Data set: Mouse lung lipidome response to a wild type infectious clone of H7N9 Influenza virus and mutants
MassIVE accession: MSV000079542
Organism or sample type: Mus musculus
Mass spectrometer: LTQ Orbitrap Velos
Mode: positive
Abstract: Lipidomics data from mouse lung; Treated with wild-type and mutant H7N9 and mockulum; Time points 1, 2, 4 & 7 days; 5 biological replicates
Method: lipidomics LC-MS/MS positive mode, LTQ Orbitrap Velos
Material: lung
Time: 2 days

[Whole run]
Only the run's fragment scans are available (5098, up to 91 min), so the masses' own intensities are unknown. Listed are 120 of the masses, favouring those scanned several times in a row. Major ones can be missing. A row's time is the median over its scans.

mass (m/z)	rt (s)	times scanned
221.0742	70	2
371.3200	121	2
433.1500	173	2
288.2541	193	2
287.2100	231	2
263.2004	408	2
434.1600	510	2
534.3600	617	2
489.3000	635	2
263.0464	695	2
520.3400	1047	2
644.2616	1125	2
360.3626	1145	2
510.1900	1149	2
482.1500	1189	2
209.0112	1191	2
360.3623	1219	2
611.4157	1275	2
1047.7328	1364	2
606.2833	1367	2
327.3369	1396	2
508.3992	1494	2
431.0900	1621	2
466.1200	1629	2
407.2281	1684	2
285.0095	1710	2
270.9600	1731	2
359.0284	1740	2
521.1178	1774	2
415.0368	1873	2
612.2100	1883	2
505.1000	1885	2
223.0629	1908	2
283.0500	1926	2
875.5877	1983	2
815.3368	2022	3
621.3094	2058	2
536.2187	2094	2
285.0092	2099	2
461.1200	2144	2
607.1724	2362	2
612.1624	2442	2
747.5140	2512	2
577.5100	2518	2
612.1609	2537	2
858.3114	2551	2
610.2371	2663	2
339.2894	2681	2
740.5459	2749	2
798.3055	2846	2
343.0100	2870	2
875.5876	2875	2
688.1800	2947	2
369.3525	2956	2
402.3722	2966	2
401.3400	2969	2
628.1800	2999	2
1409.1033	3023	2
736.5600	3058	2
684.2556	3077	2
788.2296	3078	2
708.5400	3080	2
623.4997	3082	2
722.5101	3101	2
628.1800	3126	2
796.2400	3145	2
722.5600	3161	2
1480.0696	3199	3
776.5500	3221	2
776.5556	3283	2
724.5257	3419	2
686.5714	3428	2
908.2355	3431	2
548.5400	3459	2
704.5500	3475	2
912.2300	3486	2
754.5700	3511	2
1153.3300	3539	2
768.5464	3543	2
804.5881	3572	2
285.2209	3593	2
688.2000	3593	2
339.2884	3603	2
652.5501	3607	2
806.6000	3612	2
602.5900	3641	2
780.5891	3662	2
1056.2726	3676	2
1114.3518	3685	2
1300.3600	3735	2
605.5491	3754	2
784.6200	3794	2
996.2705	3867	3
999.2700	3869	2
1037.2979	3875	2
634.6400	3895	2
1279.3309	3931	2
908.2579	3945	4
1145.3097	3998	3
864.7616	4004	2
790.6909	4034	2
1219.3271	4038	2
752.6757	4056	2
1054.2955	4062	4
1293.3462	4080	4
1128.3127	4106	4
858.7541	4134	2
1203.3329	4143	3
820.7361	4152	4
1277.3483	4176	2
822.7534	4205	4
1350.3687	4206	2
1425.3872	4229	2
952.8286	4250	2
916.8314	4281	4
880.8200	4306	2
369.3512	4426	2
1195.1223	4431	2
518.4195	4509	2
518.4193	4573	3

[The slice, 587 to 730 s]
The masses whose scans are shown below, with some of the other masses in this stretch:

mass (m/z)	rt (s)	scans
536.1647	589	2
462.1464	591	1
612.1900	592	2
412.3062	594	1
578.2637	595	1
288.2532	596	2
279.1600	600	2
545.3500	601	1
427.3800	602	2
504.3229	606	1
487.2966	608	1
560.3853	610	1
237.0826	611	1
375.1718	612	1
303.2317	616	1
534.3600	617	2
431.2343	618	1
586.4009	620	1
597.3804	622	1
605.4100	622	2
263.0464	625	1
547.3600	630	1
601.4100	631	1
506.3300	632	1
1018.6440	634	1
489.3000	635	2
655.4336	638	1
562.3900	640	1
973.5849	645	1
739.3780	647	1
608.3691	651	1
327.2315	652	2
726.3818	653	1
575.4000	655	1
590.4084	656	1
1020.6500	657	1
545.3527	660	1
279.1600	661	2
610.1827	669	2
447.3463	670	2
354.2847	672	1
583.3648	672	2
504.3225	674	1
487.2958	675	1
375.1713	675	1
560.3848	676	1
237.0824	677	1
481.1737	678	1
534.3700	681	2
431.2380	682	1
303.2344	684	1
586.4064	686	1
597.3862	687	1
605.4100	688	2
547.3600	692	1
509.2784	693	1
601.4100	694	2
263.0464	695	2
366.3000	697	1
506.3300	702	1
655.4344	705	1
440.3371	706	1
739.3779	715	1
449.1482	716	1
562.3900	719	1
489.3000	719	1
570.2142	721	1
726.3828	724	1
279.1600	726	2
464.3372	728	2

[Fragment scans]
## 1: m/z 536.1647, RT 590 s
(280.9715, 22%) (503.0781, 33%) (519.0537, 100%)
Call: Reads as siloxane background ion. A better scan would help confirm this.

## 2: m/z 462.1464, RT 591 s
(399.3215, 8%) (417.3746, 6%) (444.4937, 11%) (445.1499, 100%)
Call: Reads as siloxane background ion. A better scan would help confirm this.

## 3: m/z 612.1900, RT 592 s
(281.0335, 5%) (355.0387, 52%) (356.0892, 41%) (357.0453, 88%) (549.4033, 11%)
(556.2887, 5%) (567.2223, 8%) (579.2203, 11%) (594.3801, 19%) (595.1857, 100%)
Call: Ion formula probably C27H34NO15+. A better scan would help confirm this.
Peak assignments: 355.0387 = C10H13NO13+• | 356.0892 = C19H16O7+• | 357.0453 = C14H13O11+

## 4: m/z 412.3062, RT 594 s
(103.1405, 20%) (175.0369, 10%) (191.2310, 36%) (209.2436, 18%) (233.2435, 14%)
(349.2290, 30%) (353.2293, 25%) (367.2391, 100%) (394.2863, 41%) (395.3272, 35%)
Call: Ion formula probably C23H42NO5+. A better scan would help confirm this. Some main peaks are unassigned, so the spectrum may be mixed.

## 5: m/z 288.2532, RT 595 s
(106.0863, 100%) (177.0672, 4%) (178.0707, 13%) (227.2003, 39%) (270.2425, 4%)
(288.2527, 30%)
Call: Likely Lauryl diethanolamide, CCCCCCCCCCCC(=O)N(CCO)CCO or a close isomer (C16H33NO3, [M+H]+).
Peak assignments: 106.0863 = C4H12NO2+ loss of C12H22O | 227.2003 = C14H27O2+ loss of C2H7NO | 270.2425 = C16H32NO2+ loss of H2O | 288.2527 = C16H34NO3+ precursor
Structure candidates for C16H33NO3 [M+H]+, most likely first: Lauryl diethanolamide, CCCCCCCCCCCC(=O)N(CCO)CCO: 43% | other: 57%

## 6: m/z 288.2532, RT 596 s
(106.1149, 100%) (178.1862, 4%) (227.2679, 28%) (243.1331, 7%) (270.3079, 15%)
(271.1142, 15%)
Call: Ion formula probably C16H34NO3+. Some main peaks are unassigned, so the spectrum may be mixed.

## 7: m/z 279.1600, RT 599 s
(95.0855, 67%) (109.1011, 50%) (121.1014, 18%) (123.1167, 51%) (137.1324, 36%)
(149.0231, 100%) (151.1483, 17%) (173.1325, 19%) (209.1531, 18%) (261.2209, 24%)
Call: Likely formula C16H22O4 ([M+H]+, ion C16H23O4+). Likely class: Benzene and substituted derivatives.
Peak assignments: 95.0855 = C7H11+ loss of C9H12O4 | 109.1011 = C8H13+ loss of C8H10O4 | 121.1014 = C9H13+ loss of C7H10O4 | 123.1167 = C9H15+ loss of C7H8O4 | 137.1324 = C10H17+ loss of C6H6O4 | 149.0231 = C8H5O3+ loss of C8H18O | 151.1483 = C11H19+ loss of C5H4O4 | 173.1325 = C13H17+ loss of C3H6O4 | 209.1531 = C13H21O2+ loss of C3H2O2

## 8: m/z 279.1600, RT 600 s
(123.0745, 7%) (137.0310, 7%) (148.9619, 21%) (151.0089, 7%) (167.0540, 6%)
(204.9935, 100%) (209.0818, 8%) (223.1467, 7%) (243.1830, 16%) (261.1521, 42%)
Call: Composition C16H23O4+; not identified further. A better scan would help confirm this. Some main peaks are unassigned, so the spectrum may be mixed.

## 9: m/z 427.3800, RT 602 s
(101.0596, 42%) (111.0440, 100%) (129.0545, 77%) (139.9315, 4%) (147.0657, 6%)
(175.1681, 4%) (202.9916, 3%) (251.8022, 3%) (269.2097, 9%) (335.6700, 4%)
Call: Likely formula C26H50O4 ([M+H]+, ion C26H51O4+). Likely class: Fatty Acyls.
Peak assignments: 101.0596 = C5H9O2+ | 111.0440 = C6H7O2+ | 129.0545 = C6H9O3+ | 147.0657 = C6H11O4+ | 269.2097 = C16H29O3+ loss of C10H22O
Structure candidates for C26H50O4 [M+H]+, most likely first: bis(8-methylnonyl) hexanedioate, CC(C)CCCCCCCOC(=O)CCCCC(=O)OCCCCCCCC(C)C: 21% | didecyl hexanedioate, CCCCCCCCCCOC(=O)CCCCC(=O)OCCCCCCCCCC: 8% | bis(5-methyl-2-propan-2-ylhexyl) hexanedioate, CC(C)CCC(COC(=O)CCCCC(=O)OCC(CCC(C)C)C(C)C)C(C)C: 3% | other: 68%

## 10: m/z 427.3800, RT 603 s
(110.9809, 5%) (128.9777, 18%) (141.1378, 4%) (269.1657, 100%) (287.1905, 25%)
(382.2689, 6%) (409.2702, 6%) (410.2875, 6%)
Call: Composition C26H51O4+; not identified further. A better scan would help confirm this. Some main peaks are unassigned, so the spectrum may be mixed.

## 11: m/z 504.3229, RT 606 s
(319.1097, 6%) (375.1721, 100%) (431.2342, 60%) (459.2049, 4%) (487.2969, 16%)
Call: Ion formula probably C29H47NO4P+.
Peak assignments: 319.1097 = C17H20O4P+ loss of C12H27N | 375.1721 = C21H28O4P+ loss of C8H19N | 431.2342 = C25H36O4P+ loss of C4H11N | 487.2969 = C29H44O4P+ loss of NH3
Structure candidates for C29H43O4P [M+NH4]+, most likely first: CC(C)(C)c1cc2c(c(C(C)(C)C)c1)OP(=O)(O)Oc1c(cc(C(C)(C)C)cc1C(C)(C)C)C2: 39% | other: 61%

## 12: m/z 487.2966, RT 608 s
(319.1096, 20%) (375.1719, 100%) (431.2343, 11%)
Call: Likely formula C29H43O4P ([M+H]+, ion C29H44O4P+). Likely class: Organic phosphoric acids and derivatives.
Peak assignments: 319.1096 = C17H20O4P+ loss of C12H24 | 375.1719 = C21H28O4P+ loss of C8H16 | 431.2343 = C25H36O4P+ loss of C4H8
Structure candidates for C29H43O4P [M+H]+, most likely first: CC(C)(C)c1cc2c(c(C(C)(C)C)c1)OP(=O)(O)Oc1c(cc(C(C)(C)C)cc1C(C)(C)C)C2: 44% | CC(C)(C)c1ccc2c(C(C)(C)C)c1Cc1c(C(C)(C)C)ccc(c1C(C)(C)C)OP(=O)(O)O2: 4% | COP1(=O)Oc2c(cc(C(C)(C)C)cc2C(C)(C)C)-c2cc(C(C)(C)C)cc(C(C)(C)C)c2O1: 4% | CC(C)(C)c1cc2c(c(C(C)(C)C)c1)Cc1c(cc(C(C)(C)C)cc1C(C)(C)C)OP(=O)(O)O2: 4% | other: 44%

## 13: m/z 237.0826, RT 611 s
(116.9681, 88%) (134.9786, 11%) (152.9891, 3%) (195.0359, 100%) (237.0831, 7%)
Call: Reads as inorganic or metal-containing ion.

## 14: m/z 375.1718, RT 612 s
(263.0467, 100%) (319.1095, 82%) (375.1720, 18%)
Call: Ion formula probably C21H28O4P+.
Peak assignments: 263.0467 = C13H12O4P+ loss of C8H16 | 319.1095 = C17H20O4P+ loss of C4H8 | 375.1720 = C21H28O4P+ precursor

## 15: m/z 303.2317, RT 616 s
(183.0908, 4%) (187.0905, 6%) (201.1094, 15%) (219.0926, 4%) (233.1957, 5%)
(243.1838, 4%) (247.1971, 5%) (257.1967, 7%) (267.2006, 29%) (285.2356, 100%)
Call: Composition C20H31O2+; not identified further. A better scan would help confirm this. Some main peaks are unassigned, so the spectrum may be mixed.

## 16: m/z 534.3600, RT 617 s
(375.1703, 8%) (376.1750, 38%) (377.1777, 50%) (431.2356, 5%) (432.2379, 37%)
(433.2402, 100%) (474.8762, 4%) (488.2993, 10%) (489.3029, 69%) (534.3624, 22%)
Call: Precursor loses C2H7N to 489.3029. Formula candidates: C31H52NO4S+ 0.13. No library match.

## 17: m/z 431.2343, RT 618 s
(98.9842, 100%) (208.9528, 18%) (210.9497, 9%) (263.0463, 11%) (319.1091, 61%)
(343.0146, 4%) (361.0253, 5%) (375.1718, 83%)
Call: Precursor loses C4H8 to 375.1718. Formula candidates: C25H36O4P+ 0.30. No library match.

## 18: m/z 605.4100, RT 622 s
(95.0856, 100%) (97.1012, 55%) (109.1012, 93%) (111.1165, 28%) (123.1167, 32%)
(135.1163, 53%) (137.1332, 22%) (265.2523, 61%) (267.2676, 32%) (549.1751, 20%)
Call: Small ions: 137.1332 C10H17+, 135.1163 C10H15+, 123.1167 C9H15+, 111.1165 C8H15+, 109.1012 C8H13+, 97.1012 C7H13+, 95.0856 C7H11+. Formula: undetermined. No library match.

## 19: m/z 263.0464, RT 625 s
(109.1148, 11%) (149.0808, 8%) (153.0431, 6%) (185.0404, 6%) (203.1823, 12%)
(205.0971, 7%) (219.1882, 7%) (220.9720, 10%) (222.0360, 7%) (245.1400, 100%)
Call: Ion formula probably C13H12O4P+. A better scan would help confirm this. Some main peaks are unassigned, so the spectrum may be mixed.

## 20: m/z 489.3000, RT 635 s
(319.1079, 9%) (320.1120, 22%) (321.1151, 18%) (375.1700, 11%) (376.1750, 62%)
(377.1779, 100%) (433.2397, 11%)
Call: Ion formula probably C29H44O4P+. What was isolated is the M+2 isotope of that ion.

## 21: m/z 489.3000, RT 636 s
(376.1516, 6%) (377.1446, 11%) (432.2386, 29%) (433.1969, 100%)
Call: Ion formula probably C29H44O4P+. What was isolated is the M+2 isotope of that ion.

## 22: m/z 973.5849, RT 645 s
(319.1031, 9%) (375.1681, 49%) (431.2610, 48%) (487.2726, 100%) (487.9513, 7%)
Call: Likely formula C29H43O4P ([2M+H]+, ion C58H87O8P2+). This ion alone may not settle the call.
Peak assignments: 375.1681 = C14H33O7P2+ | 487.2726 = C25H45O5P2+

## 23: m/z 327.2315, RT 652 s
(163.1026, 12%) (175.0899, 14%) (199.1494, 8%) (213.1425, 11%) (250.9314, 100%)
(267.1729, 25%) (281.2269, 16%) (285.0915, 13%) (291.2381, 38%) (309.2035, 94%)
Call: Ion formula probably C22H31O2+. Some main peaks are unassigned, so the spectrum may be mixed.

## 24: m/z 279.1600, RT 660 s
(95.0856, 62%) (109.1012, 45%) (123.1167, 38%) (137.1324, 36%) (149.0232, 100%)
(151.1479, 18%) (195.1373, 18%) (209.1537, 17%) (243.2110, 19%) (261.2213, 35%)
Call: Likely formula C16H22O4 ([M+H]+, ion C16H23O4+).
Peak assignments: 95.0856 = C7H11+ loss of C9H12O4 | 109.1012 = C8H13+ loss of C8H10O4 | 123.1167 = C9H15+ loss of C7H8O4 | 137.1324 = C10H17+ loss of C6H6O4 | 149.0232 = C8H5O3+ loss of C8H18O | 151.1479 = C11H19+ loss of C5H4O4 | 195.1373 = C12H19O2+ loss of C4H4O2 | 209.1537 = C13H21O2+ loss of C3H2O2

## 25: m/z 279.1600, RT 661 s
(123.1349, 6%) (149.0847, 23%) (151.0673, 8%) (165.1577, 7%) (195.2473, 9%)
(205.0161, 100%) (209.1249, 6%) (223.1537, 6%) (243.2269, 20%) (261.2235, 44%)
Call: Ion formula probably C16H23O4+. A better scan would help confirm this. Some main peaks are unassigned, so the spectrum may be mixed.

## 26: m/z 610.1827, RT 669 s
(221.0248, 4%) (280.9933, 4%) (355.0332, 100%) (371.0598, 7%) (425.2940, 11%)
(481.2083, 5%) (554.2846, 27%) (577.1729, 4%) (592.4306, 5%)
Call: Reads as siloxane background ion. A better scan would help confirm this.

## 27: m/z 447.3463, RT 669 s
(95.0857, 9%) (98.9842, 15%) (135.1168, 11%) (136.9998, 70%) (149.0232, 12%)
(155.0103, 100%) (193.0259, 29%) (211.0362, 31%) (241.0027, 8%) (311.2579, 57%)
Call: Ion formula probably C28H47O4+. A better scan would help confirm this. Some main peaks are unassigned, so the spectrum may be mixed.

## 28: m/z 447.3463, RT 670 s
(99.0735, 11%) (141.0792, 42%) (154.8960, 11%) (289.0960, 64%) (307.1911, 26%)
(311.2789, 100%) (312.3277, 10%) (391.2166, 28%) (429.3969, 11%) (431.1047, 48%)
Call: Ion formula probably C28H47O4+. Some main peaks are unassigned, so the spectrum may be mixed.

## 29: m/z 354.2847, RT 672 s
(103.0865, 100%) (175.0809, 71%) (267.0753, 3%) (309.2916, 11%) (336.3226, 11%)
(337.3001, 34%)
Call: Ion formula probably C17H40NO6+. The call may need more than this one scan. Some main peaks are unassigned, so the spectrum may be mixed.

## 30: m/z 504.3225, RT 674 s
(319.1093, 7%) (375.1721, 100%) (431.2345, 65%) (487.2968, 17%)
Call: Ion formula probably C29H47NO4P+.
Peak assignments: 319.1093 = C17H20O4P+ loss of C12H27N | 375.1721 = C21H28O4P+ loss of C8H19N | 431.2345 = C25H36O4P+ loss of C4H11N | 487.2968 = C29H44O4P+ loss of NH3
Structure candidates for C29H43O4P [M+NH4]+, most likely first: CC(C)(C)c1cc2c(c(C(C)(C)C)c1)OP(=O)(O)Oc1c(cc(C(C)(C)C)cc1C(C)(C)C)C2: 39% | other: 61%

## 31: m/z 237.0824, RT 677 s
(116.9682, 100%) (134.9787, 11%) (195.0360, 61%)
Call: Reads as inorganic or metal-containing ion.

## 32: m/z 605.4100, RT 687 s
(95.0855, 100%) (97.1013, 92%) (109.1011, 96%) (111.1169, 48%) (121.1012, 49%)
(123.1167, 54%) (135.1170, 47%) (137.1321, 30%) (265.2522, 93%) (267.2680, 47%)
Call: Small ions: 137.1321 C10H17+, 135.1170 C10H15+, 123.1167 C9H15+, 121.1012 C9H13+, 111.1169 C8H15+, 109.1011 C8H13+, 97.1013 C7H13+, 95.0855 C7H11+. Formula: undetermined. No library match.

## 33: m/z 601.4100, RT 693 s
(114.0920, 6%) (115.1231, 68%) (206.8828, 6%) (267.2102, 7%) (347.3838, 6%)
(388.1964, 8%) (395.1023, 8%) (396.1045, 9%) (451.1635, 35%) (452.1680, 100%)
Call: Small ions: 115.1231 C6H15N2+, 114.0920 C6H12NO+. Formula: undetermined. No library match.

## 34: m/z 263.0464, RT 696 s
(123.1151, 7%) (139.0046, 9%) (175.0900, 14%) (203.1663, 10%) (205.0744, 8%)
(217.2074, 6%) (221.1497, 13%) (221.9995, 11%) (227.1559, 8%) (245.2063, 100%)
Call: Ion formula probably C13H12O4P+. A better scan would help confirm this. Some main peaks are unassigned, so the spectrum may be mixed.

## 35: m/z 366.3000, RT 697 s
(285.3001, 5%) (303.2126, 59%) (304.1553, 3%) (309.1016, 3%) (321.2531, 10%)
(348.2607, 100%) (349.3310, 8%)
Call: Ion formula probably C22H40NO3+. Some main peaks are unassigned, so the spectrum may be mixed.

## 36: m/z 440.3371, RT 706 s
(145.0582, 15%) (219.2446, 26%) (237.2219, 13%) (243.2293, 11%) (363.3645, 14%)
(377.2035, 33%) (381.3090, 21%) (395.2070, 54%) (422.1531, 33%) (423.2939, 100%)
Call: Ion formula probably C25H46NO5+. A better scan would help confirm this.

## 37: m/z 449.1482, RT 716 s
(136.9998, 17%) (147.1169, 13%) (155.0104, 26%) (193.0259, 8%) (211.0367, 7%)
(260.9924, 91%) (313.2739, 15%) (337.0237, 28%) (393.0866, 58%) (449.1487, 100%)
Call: Precursor loses C4H8 to 393.0866. Small ions: 147.1169 C11H15+. Formula candidates: C19H31O8P2+ 0.33; C24H27NaO5P+ 0.09. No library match.

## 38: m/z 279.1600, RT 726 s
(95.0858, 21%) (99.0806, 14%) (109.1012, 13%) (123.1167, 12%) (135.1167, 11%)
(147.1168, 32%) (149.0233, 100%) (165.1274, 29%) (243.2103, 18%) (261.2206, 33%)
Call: Ion formula probably C16H23O4+. Likely class: Benzene and substituted derivatives.
Peak assignments: 95.0858 = C7H11+ loss of C9H12O4 | 99.0806 = C6H11O+ loss of C10H12O3 | 109.1012 = C8H13+ loss of C8H10O4 | 123.1167 = C9H15+ loss of C7H8O4 | 135.1167 = C10H15+ loss of C6H8O4 | 147.1168 = C11H15+ loss of C5H8O4 | 149.0233 = C8H5O3+ loss of C8H18O | 165.1274 = C11H17O+ loss of C5H6O3

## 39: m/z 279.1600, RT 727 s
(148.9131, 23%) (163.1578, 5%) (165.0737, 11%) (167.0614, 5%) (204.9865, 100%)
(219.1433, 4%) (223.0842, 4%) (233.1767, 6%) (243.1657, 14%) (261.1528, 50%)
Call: Ion formula probably C16H23O4+. A better scan would help confirm this. Some main peaks are unassigned, so the spectrum may be mixed.

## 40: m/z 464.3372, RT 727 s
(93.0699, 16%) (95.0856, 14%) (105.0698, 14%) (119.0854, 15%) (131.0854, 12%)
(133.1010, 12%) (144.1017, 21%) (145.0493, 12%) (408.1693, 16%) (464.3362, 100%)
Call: A weak lead: CAR 20:4;O, C27H45NO5, [M+H]+.
Peak assignments: 93.0699 = C7H9+ | 95.0856 = C7H11+ | 105.0698 = C8H9+ | 119.0854 = C9H11+ | 131.0854 = C10H11+ | 133.1010 = C10H13+ | 144.1017 = C7H14NO2+ | 145.0493 = C6H9O4+ | 464.3362 = C27H46NO5+ precursor

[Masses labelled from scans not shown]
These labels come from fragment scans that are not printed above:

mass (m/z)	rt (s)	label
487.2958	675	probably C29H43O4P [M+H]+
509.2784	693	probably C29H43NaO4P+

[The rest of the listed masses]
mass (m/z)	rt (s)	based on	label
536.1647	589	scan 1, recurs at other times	probably a siloxane background ion (perhaps background, or a peak's tail)
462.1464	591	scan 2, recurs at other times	probably a siloxane background ion (perhaps background, or a peak's tail)
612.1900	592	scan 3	tentatively C27H34NO15+
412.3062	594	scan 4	tentatively C23H42NO5+ (the spectrum may be mixed)
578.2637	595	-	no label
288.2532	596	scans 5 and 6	likely Lauryl diethanolamide or an isomer, C16H33NO3 [M+H]+, usually a lab contaminant
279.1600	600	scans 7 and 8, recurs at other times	probably C16H22O4 [M+H]+ (perhaps background, or a peak's tail)
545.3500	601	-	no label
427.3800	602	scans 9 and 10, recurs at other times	probably C26H50O4 [M+H]+ (perhaps background, or a peak's tail)
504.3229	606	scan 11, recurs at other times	tentatively C29H47NO4P+ (perhaps background, or a peak's tail)
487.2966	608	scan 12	probably C29H43O4P [M+H]+
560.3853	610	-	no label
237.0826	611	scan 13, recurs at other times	probably an inorganic or metal-containing ion (perhaps background, or a peak's tail)
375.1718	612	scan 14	tentatively C21H28O4P+
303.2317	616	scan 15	probably C20H31O2+ (the spectrum may be mixed)
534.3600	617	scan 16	no label
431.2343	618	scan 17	no label
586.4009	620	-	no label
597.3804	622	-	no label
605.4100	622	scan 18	no label
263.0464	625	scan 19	tentatively C13H12O4P+ (the spectrum may be mixed)
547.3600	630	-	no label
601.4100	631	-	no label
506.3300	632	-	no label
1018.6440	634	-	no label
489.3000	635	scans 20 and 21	perhaps an isotope peak of C29H44O4P+
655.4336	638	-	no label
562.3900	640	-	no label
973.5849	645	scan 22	probably C29H43O4P [2M+H]+
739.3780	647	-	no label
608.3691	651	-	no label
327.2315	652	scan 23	tentatively C22H31O2+ (the spectrum may be mixed)
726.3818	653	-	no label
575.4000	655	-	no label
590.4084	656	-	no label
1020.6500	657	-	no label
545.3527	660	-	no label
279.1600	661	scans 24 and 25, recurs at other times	probably C16H22O4 [M+H]+ (perhaps background, or a peak's tail)
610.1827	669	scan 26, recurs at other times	probably a siloxane background ion (perhaps background, or a peak's tail)
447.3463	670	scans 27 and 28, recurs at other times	tentatively C28H47O4+ (the spectrum may be mixed) (perhaps background, or a peak's tail)
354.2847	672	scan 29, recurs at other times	tentatively C17H40NO6+ (the spectrum may be mixed) (perhaps background, or a peak's tail)
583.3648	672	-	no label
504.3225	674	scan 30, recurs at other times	tentatively C29H47NO4P+ (perhaps background, or a peak's tail)
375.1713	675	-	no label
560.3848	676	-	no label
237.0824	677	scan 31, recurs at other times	probably an inorganic or metal-containing ion (perhaps background, or a peak's tail)
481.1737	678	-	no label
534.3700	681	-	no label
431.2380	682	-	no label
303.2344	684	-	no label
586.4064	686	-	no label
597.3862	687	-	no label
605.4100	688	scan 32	no label
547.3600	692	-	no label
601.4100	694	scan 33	no label
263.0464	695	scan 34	tentatively C13H12O4P+ (the spectrum may be mixed)
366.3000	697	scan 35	tentatively C22H40NO3+ (the spectrum may be mixed)
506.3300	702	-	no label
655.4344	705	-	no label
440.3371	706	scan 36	tentatively C25H46NO5+
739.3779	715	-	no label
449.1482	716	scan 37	no label
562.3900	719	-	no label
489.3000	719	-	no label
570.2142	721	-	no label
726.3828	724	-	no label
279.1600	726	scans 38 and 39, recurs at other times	tentatively C16H23O4+ (perhaps background, or a peak's tail)
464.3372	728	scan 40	tentatively CAR 20:4;O, C27H45NO5 [M+H]+